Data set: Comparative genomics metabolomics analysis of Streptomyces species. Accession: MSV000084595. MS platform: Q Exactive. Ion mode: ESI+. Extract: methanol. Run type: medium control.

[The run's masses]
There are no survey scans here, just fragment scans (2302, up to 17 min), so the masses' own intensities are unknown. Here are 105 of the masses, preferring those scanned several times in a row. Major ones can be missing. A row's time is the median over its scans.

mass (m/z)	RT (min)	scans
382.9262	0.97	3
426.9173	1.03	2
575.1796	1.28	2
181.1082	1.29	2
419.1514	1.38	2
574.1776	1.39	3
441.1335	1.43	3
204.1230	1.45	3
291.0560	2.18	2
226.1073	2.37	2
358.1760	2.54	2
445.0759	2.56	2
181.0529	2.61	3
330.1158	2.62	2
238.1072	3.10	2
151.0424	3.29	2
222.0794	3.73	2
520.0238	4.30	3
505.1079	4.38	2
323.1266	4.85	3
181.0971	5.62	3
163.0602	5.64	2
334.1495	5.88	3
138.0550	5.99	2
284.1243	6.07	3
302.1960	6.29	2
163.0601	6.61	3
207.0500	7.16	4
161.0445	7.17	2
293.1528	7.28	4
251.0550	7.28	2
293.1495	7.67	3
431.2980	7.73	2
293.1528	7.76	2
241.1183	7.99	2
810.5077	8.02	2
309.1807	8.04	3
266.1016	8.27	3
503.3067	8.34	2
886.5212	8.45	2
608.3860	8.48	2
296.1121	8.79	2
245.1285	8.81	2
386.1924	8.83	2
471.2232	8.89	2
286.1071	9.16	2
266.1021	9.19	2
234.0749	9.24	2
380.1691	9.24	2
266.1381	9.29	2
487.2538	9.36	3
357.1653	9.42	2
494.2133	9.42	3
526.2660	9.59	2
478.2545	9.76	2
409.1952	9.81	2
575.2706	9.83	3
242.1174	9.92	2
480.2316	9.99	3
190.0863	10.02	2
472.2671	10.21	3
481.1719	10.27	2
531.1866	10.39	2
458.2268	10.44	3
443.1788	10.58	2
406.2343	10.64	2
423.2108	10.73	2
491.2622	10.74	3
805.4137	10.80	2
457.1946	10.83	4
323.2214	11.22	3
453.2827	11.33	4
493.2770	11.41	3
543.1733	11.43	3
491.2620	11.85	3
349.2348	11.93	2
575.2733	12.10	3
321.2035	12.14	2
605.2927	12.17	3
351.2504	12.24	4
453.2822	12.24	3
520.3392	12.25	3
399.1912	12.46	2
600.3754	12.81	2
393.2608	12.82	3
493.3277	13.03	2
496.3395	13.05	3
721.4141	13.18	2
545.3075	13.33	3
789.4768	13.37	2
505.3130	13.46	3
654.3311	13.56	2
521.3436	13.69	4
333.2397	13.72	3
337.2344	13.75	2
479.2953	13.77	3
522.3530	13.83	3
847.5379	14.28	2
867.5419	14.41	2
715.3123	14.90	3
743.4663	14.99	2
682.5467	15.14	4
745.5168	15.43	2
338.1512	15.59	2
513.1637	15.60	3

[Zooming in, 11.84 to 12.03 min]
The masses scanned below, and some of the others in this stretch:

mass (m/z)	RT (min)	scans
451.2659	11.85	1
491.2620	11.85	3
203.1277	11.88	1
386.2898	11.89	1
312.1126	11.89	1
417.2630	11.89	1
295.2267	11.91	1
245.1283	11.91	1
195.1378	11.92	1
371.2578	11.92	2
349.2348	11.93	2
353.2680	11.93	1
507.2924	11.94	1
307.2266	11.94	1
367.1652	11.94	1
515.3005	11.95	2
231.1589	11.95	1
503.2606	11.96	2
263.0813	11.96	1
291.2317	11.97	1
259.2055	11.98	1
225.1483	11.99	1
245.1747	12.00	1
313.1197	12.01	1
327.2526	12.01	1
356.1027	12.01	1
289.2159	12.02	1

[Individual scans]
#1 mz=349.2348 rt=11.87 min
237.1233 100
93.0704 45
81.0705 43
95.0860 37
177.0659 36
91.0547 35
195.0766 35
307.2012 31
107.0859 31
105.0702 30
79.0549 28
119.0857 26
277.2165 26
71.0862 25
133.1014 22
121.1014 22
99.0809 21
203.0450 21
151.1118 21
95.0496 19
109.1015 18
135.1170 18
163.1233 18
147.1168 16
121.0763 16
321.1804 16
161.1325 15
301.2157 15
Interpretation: Best ion formula, uncertain: C19H34NaO4+. This ion alone may not settle the call.
Assigned peaks:
  277.2165 C18H29O2+
  161.1325 C12H17+
  151.1118 C10H15O+ (C9H19NaO3 lost)
  147.1168 C11H15+
  135.1170 C10H15+
  133.1014 C10H13+
  121.1014 C9H13+
  119.0857 C9H11+
  109.1015 C8H13+
  107.0859 C8H11+
  105.0702 C8H9+
  99.0809 C6H11O+
  95.0860 C7H11+
  95.0496 C6H7O+
  93.0704 C7H9+
  91.0547 C7H7+
  81.0705 C6H9+
  79.0549 C6H7+
  71.0862 C5H11+

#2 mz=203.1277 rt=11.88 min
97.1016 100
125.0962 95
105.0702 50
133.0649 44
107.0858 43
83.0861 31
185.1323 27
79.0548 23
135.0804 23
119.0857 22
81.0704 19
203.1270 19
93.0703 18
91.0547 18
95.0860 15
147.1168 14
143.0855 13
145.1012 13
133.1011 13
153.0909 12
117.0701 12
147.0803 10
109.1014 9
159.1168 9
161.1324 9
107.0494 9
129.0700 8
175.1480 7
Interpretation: C10H19O4+; most likely C10H18O4 as [M+H]+. No structure assigned.
Assigned peaks:
  203.1270 C10H19O4+ (precursor)
  153.0909 C9H13O2+
  135.0804 C9H11O+
  133.0649 C9H9O+
  125.0962 C8H13O+ (C2H6O3 lost)
  119.0857 C9H11+
  117.0701 C9H9+
  109.1014 C8H13+ (C2H6O4 lost)
  107.0858 C8H11+
  107.0494 C7H7O+
  105.0702 C8H9+
  97.1016 C7H13+ (C3H6O4 lost)
  95.0860 C7H11+ (C3H8O4 lost)
  93.0703 C7H9+
  91.0547 C7H7+
  83.0861 C6H11+ (C4H8O4 lost)
  81.0704 C6H9+ (C4H10O4 lost)
  79.0548 C6H7+
Chance of each structure for C10H18O4 [M+H]+:
  19% COC(=O)CCCCCCCC(=O)O
  16% Sebacic acid, O=C(O)CCCCCCCCC(=O)O
  65% something else

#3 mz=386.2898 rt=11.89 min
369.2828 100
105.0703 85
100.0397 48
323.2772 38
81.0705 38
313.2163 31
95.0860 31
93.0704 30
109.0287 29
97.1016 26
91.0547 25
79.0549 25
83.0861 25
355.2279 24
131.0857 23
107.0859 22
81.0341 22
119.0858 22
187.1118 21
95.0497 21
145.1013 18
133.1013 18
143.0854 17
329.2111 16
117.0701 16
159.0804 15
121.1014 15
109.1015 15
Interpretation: Composition C21H40NO5+; not identified further.
Assigned peaks:
  187.1118 C13H15O+
  159.0804 C11H11O+
  145.1013 C11H13+
  143.0854 C11H11+
  133.1013 C10H13+
  131.0857 C10H11+
  121.1014 C9H13+
  119.0858 C9H11+
  117.0701 C9H9+
  109.1015 C8H13+
  109.0287 C6H5O2+
  107.0859 C8H11+
  105.0703 C8H9+
  97.1016 C7H13+
  95.0860 C7H11+
  95.0497 C6H7O+
  93.0704 C7H9+
  91.0547 C7H7+
  83.0861 C6H11+
  81.0705 C6H9+
  81.0341 C5H5O+
  79.0549 C6H7+

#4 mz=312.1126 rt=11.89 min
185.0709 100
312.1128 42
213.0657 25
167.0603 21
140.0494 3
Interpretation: C20H14N3O+; most likely C20H13N3O as [M+H]+. No structure assigned.
Assigned peaks:
  312.1128 C20H14N3O+ (precursor)
  185.0709 C11H9N2O+ (C9H5N lost)
  167.0603 C11H7N2+ (C9H7NO lost)
Chance of each structure for C20H13N3O [M+H]+:
  16% (1H-Indol-3-yl)(9H-pyrido[3,4-b]indol-1-yl)methanone, O=C(c1c[nH]c2ccccc12)c1nccc2c1[nH]c1ccccc12
  10% Marinoquinoline F, O=C(c1c[nH]c2ccccc12)c1nc2ccccc2c2cc[nH]c12
  74% something else

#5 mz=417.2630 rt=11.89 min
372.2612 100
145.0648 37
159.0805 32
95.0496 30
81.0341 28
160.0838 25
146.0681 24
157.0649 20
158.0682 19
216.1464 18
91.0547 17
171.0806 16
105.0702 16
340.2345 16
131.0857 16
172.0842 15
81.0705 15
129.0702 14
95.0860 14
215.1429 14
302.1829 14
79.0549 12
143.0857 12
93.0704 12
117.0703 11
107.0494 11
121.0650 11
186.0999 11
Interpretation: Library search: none. Formula: undetermined. Small ions: 159.0805 C11H11O+, 145.0648 C10H9O+, 143.0857 C11H11+, 131.0857 C10H11+, 129.0702 C10H9+, 121.0650 C8H9O+, 117.0703 C9H9+, 107.0494 C7H7O+, 105.0702 C8H9+, 95.0860 C7H11+, 95.0496 C6H7O+, 93.0704 C7H9+, 91.0547 C7H7+, 81.0705 C6H9+, 81.0341 C5H5O+.

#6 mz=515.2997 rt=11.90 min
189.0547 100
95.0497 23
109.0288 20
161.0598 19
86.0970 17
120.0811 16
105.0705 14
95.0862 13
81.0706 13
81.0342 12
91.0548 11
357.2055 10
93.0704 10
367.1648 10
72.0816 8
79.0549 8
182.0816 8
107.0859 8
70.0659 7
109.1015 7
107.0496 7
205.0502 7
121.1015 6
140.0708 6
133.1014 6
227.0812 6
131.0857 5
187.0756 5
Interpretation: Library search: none. Formula: undetermined. Small ions: 140.0708 C7H10NO2+, 133.1014 C10H13+, 131.0857 C10H11+, 121.1015 C9H13+, 120.0811 C8H10N+, 109.1015 C8H13+, 109.0288 C6H5O2+, 107.0859 C8H11+, 107.0496 C7H7O+, 105.0705 C8H9+, 95.0862 C7H11+, 95.0497 C6H7O+, 93.0704 C7H9+, 91.0548 C7H7+, 86.0970 C5H12N+.

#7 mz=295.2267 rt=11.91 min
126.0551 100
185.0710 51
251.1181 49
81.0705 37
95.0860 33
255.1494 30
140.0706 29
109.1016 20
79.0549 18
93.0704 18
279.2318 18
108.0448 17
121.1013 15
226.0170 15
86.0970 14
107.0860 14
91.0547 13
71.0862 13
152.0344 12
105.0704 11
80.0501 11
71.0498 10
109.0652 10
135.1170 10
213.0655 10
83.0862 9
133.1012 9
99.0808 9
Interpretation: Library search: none. Formula: undetermined. Small ions: 135.1170 C10H15+, 133.1012 C10H13+, 121.1013 C9H13+, 109.1016 C8H13+, 109.0652 C7H9O+, 107.0860 C8H11+, 105.0704 C8H9+, 99.0808 C6H11O+, 95.0860 C7H11+, 93.0704 C7H9+, 91.0547 C7H7+, 86.0970 C5H12N+, 81.0705 C6H9+, 80.0501 C5H6N+, 79.0549 C6H7+.

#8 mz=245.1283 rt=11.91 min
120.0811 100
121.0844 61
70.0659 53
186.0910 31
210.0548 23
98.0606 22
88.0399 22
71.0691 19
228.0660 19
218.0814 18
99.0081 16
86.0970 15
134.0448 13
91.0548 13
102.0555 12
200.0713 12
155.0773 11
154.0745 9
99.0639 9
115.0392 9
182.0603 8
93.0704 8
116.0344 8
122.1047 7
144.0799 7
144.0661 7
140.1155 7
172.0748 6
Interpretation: Composition C14H17N2O2+; not identified further.
Assigned peaks:
  200.0713 C12H10NO2+ (C2H7N lost)
  186.0910 C12H12NO+ (C2H5NO lost)
  182.0603 C12H8NO+
  120.0811 C8H10N+ (C6H7NO2 lost)
  102.0555 C4H8NO2+ (C10H9N lost)
  98.0606 C5H8NO+ (C9H9NO lost)
  93.0704 C7H9+ (C7H8N2O2 lost)
  91.0548 C7H7+ (C7H10N2O2 lost)
  88.0399 C3H6NO2+ (C11H11N lost)
  86.0970 C5H12N+ (C9H5NO2 lost)
  70.0659 C4H8N+ (C10H9NO2 lost)

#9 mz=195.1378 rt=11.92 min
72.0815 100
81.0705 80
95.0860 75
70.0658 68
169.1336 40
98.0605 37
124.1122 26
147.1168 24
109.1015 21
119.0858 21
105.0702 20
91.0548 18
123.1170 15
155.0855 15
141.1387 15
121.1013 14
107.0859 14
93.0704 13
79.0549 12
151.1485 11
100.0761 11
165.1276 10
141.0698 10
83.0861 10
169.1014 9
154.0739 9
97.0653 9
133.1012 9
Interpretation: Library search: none. Formula: undetermined. Precursor loses CH2O to 165.1276, CO2 to 151.1485. Small ions: 165.1276 C11H17O+, 151.1485 C11H19+, 147.1168 C11H15+, 141.1387 C8H17N2+, 133.1012 C10H13+, 124.1122 C8H14N+, 123.1170 C9H15+, 121.1013 C9H13+, 119.0858 C9H11+, 109.1015 C8H13+, 107.0859 C8H11+, 105.0702 C8H9+, 97.0653 C6H9O+, 95.0860 C7H11+, 93.0704 C7H9+, 91.0548 C7H7+, 83.0861 C6H11+, 81.0705 C6H9+.

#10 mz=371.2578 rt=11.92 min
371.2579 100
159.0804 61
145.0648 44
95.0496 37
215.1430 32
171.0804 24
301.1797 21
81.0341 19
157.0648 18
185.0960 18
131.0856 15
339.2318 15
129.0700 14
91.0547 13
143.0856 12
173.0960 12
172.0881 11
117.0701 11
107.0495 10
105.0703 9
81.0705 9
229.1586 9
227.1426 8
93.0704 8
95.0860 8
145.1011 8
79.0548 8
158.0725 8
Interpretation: Composition C24H35O3+; not identified further.
Assigned peaks:
  371.2579 C24H35O3+ (precursor)
  339.2318 C23H31O2+ (CH4O lost)
  301.1797 C19H25O3+ (C5H10 lost)
  229.1586 C16H21O+ (C8H14O2 lost)
  227.1426 C16H19O+ (C8H16O2 lost)
  215.1430 C15H19O+ (C9H16O2 lost)
  185.0960 C13H13O+ (C11H22O2 lost)
  173.0960 C12H13O+ (C12H22O2 lost)
  172.0881 C12H12O+•
  171.0804 C12H11O+
  159.0804 C11H11O+
  158.0725 C11H10O+•
  157.0648 C11H9O+
  145.1011 C11H13+
  145.0648 C10H9O+
  143.0856 C11H11+
  131.0856 C10H11+
  129.0700 C10H9+
  117.0701 C9H9+
  107.0495 C7H7O+
  105.0703 C8H9+
  95.0860 C7H11+
  95.0496 C6H7O+
  93.0704 C7H9+
  91.0547 C7H7+
  81.0705 C6H9+
  81.0341 C5H5O+
  79.0548 C6H7+

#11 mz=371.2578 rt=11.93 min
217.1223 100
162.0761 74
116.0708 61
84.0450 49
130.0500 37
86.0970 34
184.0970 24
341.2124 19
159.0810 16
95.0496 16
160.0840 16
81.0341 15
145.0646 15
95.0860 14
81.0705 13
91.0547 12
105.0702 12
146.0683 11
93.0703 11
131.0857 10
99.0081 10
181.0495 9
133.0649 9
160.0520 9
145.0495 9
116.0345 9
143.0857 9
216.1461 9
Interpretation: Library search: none. Formula: undetermined. Small ions: 162.0761 C6H12NO4+, 145.0495 C6H9O4+, 143.0857 C11H11+, 131.0857 C10H11+, 130.0500 C5H8NO3+, 116.0708 C5H10NO2+, 116.0345 C4H6NO3+, 105.0702 C8H9+, 99.0081 C4H3O3+, 95.0860 C7H11+, 95.0496 C6H7O+, 93.0703 C7H9+, 91.0547 C7H7+, 86.0970 C5H12N+, 84.0450 C4H6NO+, 81.0705 C6H9+, 81.0341 C5H5O+.

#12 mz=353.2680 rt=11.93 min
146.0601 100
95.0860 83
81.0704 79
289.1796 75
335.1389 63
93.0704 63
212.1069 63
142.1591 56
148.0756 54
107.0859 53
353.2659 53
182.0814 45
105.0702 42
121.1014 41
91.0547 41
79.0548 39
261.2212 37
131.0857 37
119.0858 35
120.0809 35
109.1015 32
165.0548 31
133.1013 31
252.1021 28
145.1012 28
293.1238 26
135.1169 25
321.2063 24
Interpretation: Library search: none. Formula: undetermined. Small ions: 148.0756 C9H10NO+, 146.0601 C9H8NO+, 145.1012 C11H13+, 142.1591 C9H20N+, 135.1169 C10H15+, 133.1013 C10H13+, 131.0857 C10H11+, 121.1014 C9H13+, 120.0809 C8H10N+, 119.0858 C9H11+, 109.1015 C8H13+, 107.0859 C8H11+, 105.0702 C8H9+, 95.0860 C7H11+, 93.0704 C7H9+, 91.0547 C7H7+, 81.0704 C6H9+, 79.0548 C6H7+.

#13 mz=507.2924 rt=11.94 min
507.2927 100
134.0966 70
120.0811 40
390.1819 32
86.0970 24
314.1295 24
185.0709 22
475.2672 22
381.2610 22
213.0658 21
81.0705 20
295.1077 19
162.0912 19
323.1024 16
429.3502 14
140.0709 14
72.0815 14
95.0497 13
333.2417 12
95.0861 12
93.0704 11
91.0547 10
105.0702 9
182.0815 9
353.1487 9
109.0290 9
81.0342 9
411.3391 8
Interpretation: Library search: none. Formula: undetermined. Precursor loses CH4O to 475.2672. Small ions: 162.0912 C10H12NO+, 140.0709 C7H10NO2+, 134.0966 C9H12N+, 120.0811 C8H10N+, 109.0290 C6H5O2+, 105.0702 C8H9+, 95.0861 C7H11+, 95.0497 C6H7O+, 93.0704 C7H9+, 91.0547 C7H7+, 86.0970 C5H12N+.

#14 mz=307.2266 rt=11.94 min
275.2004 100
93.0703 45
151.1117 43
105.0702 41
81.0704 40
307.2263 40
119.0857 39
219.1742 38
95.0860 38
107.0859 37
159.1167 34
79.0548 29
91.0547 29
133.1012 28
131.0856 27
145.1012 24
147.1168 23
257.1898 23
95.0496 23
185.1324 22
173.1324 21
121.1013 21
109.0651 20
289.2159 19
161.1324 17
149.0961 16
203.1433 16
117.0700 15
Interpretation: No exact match. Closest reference: FA 18:2;O3 ([M+H-2H2O]+ 293.2111), shifted by +14.0157 (+CH2). Ion formula C19H31O3+. The link is tentative.
Assigned peaks:
  307.2263 C19H31O3+ (precursor)
  289.2159 C19H29O2+ (H2O lost)
  275.2004 C18H27O2+ (CH4O lost)
  257.1898 C18H25O+
  173.1324 C13H17+ (C6H14O3 lost)
  161.1324 C12H17+ (C7H14O3 lost)
  159.1167 C12H15+ (C7H16O3 lost)
  151.1117 C10H15O+ (C9H16O2 lost)
  149.0961 C10H13O+ (C9H18O2 lost)
  147.1168 C11H15+ (C8H16O3 lost)
  145.1012 C11H13+ (C8H18O3 lost)
  133.1012 C10H13+ (C9H18O3 lost)
  131.0856 C10H11+ (C9H20O3 lost)
  121.1013 C9H13+ (C10H18O3 lost)
  119.0857 C9H11+ (C10H20O3 lost)
  117.0700 C9H9+ (C10H22O3 lost)
  109.0651 C7H9O+ (C12H22O2 lost)
  107.0859 C8H11+
  105.0702 C8H9+
  95.0860 C7H11+
  95.0496 C6H7O+
  93.0703 C7H9+
  91.0547 C7H7+
  81.0704 C6H9+
  79.0548 C6H7+

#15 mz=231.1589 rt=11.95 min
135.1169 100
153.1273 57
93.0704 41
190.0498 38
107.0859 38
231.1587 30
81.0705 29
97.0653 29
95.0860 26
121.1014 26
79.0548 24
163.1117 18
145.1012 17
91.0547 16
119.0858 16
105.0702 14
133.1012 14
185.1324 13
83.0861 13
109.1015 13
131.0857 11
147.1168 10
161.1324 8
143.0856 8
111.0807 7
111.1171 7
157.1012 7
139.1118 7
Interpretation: Tentatively 11-methoxy-11-oxoundecanoic acid, COC(=O)CCCCCCCCCC(=O)O or a related isomer (C12H22O4, [M+H]+).
Assigned peaks:
  231.1587 C12H23O4+ (precursor)
  163.1117 C11H15O+
  153.1273 C10H17O+ (C2H6O3 lost)
  147.1168 C11H15+
  145.1012 C11H13+
  143.0856 C11H11+
  139.1118 C9H15O+ (C3H8O3 lost)
  135.1169 C10H15+
  133.1012 C10H13+
  131.0857 C10H11+
  121.1014 C9H13+
  119.0858 C9H11+
  111.1171 C8H15+ (C4H8O4 lost)
  111.0807 C7H11O+ (C5H12O3 lost)
  109.1015 C8H13+ (C4H10O4 lost)
  107.0859 C8H11+
  105.0702 C8H9+
  97.0653 C6H9O+ (C6H14O3 lost)
  95.0860 C7H11+ (C5H12O4 lost)
  93.0704 C7H9+
  91.0547 C7H7+
  83.0861 C6H11+ (C6H12O4 lost)
  81.0705 C6H9+ (C6H14O4 lost)
  79.0548 C6H7+
Chance of each structure for C12H22O4 [M+H]+:
  21% 11-methoxy-11-oxoundecanoic acid, COC(=O)CCCCCCCCCC(=O)O
  13% Dodecanedioic acid, O=C(O)CCCCCCCCCCC(=O)O
  66% something else

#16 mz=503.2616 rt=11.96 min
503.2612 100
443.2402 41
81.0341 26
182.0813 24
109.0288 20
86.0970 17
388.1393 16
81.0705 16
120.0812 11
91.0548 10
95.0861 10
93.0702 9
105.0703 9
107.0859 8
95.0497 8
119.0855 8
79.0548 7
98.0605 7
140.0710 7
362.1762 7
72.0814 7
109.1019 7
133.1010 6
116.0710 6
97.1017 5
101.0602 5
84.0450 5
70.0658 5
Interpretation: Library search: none. Formula: undetermined. Small ions: 140.0710 C7H10NO2+, 133.1010 C10H13+, 120.0812 C8H10N+, 119.0855 C9H11+, 116.0710 C5H10NO2+, 109.0288 C6H5O2+, 107.0859 C8H11+, 105.0703 C8H9+, 101.0602 C5H9O2+, 98.0605 C5H8NO+, 97.1017 C7H13+, 95.0861 C7H11+, 95.0497 C6H7O+, 93.0702 C7H9+, 91.0548 C7H7+, 86.0970 C5H12N+, 84.0450 C4H6NO+, 81.0705 C6H9+, 81.0341 C5H5O+, 79.0548 C6H7+, 72.0814 C4H10N+.

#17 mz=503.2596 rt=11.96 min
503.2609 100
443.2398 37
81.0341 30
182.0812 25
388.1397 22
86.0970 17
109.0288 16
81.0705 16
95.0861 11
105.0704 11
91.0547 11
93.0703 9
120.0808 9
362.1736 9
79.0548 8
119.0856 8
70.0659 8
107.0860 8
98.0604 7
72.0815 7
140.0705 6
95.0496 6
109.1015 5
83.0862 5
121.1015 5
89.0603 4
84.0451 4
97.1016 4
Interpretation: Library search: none. Formula candidates: C23H39N2O10+ 0.57. Assuming C23H39N2O10+: assigned product ions: 443.2398 C21H35N2O8+, 182.0812 C9H12NO3+, 140.0705 C7H10NO2+, 121.1015 C9H13+, 120.0808 C8H10N+, 119.0856 C9H11+, 109.1015 C8H13+, 109.0288 C6H5O2+, 107.0860 C8H11+, 105.0704 C8H9+, 98.0604 C5H8NO+, 97.1016 C7H13+, 95.0861 C7H11+, 95.0496 C6H7O+, 93.0703 C7H9+, 91.0547 C7H7+, 89.0603 C4H9O2+, 86.0970 C5H12N+, 84.0451 C4H6NO+, 83.0862 C6H11+, 81.0705 C6H9+, 81.0341 C5H5O+, 79.0548 C6H7+, 72.0815 C4H10N+, 70.0659 C4H8N+. Precursor loses C2H4O2 to 443.2398.

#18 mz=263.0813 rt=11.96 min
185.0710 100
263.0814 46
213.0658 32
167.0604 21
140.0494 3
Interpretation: Composition C16H11N2O2+; not identified further.

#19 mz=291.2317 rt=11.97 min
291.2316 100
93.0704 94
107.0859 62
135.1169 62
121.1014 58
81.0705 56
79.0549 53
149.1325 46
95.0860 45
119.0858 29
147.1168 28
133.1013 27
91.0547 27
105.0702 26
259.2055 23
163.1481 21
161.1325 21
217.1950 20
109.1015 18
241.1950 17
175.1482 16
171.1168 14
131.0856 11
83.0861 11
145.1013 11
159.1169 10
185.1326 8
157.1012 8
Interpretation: Composition C19H31O2+; not identified further. Likely class: Fatty Acyls.
Assigned peaks:
  291.2316 C19H31O2+ (precursor)
  259.2055 C18H27O+ (CH4O lost)
  241.1950 C18H25+
  217.1950 C16H25+ (C3H6O2 lost)
  175.1482 C13H19+ (C6H12O2 lost)
  163.1481 C12H19+ (C7H12O2 lost)
  161.1325 C12H17+ (C7H14O2 lost)
  159.1169 C12H15+ (C7H16O2 lost)
  157.1012 C12H13+
  149.1325 C11H17+ (C8H14O2 lost)
  147.1168 C11H15+ (C8H16O2 lost)
  145.1013 C11H13+ (C8H18O2 lost)
  135.1169 C10H15+ (C9H16O2 lost)
  133.1013 C10H13+ (C9H18O2 lost)
  131.0856 C10H11+ (C9H20O2 lost)
  121.1014 C9H13+ (C10H18O2 lost)
  119.0858 C9H11+ (C10H20O2 lost)
  109.1015 C8H13+ (C11H18O2 lost)
  107.0859 C8H11+ (C11H20O2 lost)
  105.0702 C8H9+ (C11H22O2 lost)
  95.0860 C7H11+ (C12H20O2 lost)
  93.0704 C7H9+ (C12H22O2 lost)
  91.0547 C7H7+
  83.0861 C6H11+
  81.0705 C6H9+
  79.0549 C6H7+

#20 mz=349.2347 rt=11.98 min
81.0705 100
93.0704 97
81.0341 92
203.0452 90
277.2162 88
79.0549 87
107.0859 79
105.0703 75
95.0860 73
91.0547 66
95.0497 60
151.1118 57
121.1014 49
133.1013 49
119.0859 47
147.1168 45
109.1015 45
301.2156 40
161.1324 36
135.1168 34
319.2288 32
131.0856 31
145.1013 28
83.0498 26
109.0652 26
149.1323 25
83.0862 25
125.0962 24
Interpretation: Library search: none. Formula candidates: C19H34NaO4+ 0.13. Small ions: 151.1118 C10H15O+, 149.1323 C11H17+, 147.1168 C11H15+, 145.1013 C11H13+, 135.1168 C10H15+, 133.1013 C10H13+, 131.0856 C10H11+, 125.0962 C8H13O+, 121.1014 C9H13+, 119.0859 C9H11+, 109.1015 C8H13+, 109.0652 C7H9O+, 107.0859 C8H11+, 105.0703 C8H9+, 95.0860 C7H11+, 95.0497 C6H7O+, 93.0704 C7H9+, 91.0547 C7H7+, 81.0705 C6H9+, 81.0341 C5H5O+.

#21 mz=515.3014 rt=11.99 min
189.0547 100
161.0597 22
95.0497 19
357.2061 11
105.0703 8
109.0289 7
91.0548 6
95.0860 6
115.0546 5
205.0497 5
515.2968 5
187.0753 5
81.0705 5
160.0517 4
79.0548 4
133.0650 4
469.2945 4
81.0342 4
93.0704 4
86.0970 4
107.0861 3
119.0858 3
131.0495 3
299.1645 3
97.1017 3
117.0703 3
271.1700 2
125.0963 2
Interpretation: Best ion formula, uncertain: C30H43O7+.
Assigned peaks:
  515.2968 C30H43O7+ (precursor)
  357.2061 C22H29O4+ (C8H14O3 lost)
  205.0497 C11H9O4+
  189.0547 C11H9O3+
  187.0753 C12H11O2+
  161.0597 C10H9O2+
  133.0650 C9H9O+
  115.0546 C9H7+
  109.0289 C6H5O2+
  105.0703 C8H9+
  95.0860 C7H11+
  95.0497 C6H7O+
  91.0548 C7H7+
  81.0705 C6H9+
  79.0548 C6H7+

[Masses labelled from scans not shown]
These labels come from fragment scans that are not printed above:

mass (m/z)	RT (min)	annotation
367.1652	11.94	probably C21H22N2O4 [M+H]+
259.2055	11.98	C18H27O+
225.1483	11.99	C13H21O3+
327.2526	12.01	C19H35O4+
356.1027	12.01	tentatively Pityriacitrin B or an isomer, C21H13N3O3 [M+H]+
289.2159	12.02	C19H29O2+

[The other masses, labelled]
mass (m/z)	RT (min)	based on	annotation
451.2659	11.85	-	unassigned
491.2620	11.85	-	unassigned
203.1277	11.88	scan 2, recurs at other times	probably C10H18O4 [M+H]+ (perhaps background, or a peak's tail)
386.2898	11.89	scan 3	C21H40NO5+
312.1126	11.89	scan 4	probably C20H13N3O [M+H]+
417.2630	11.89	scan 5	unassigned
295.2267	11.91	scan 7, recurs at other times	unassigned (perhaps background, or a peak's tail)
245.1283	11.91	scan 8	C14H17N2O2+
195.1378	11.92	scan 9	unassigned
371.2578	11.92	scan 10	C24H35O3+
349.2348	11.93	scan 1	tentatively C19H34NaO4+
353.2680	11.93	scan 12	unassigned
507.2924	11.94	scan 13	unassigned
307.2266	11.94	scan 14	C19H31O3+
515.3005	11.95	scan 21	tentatively C30H43O7+
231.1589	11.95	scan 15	tentatively 11-methoxy-11-oxoundecanoic acid or an isomer, C12H22O4 [M+H]+
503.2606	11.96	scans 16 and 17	unassigned
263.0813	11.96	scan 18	probably C16H11N2O2+
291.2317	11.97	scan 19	C19H31O2+
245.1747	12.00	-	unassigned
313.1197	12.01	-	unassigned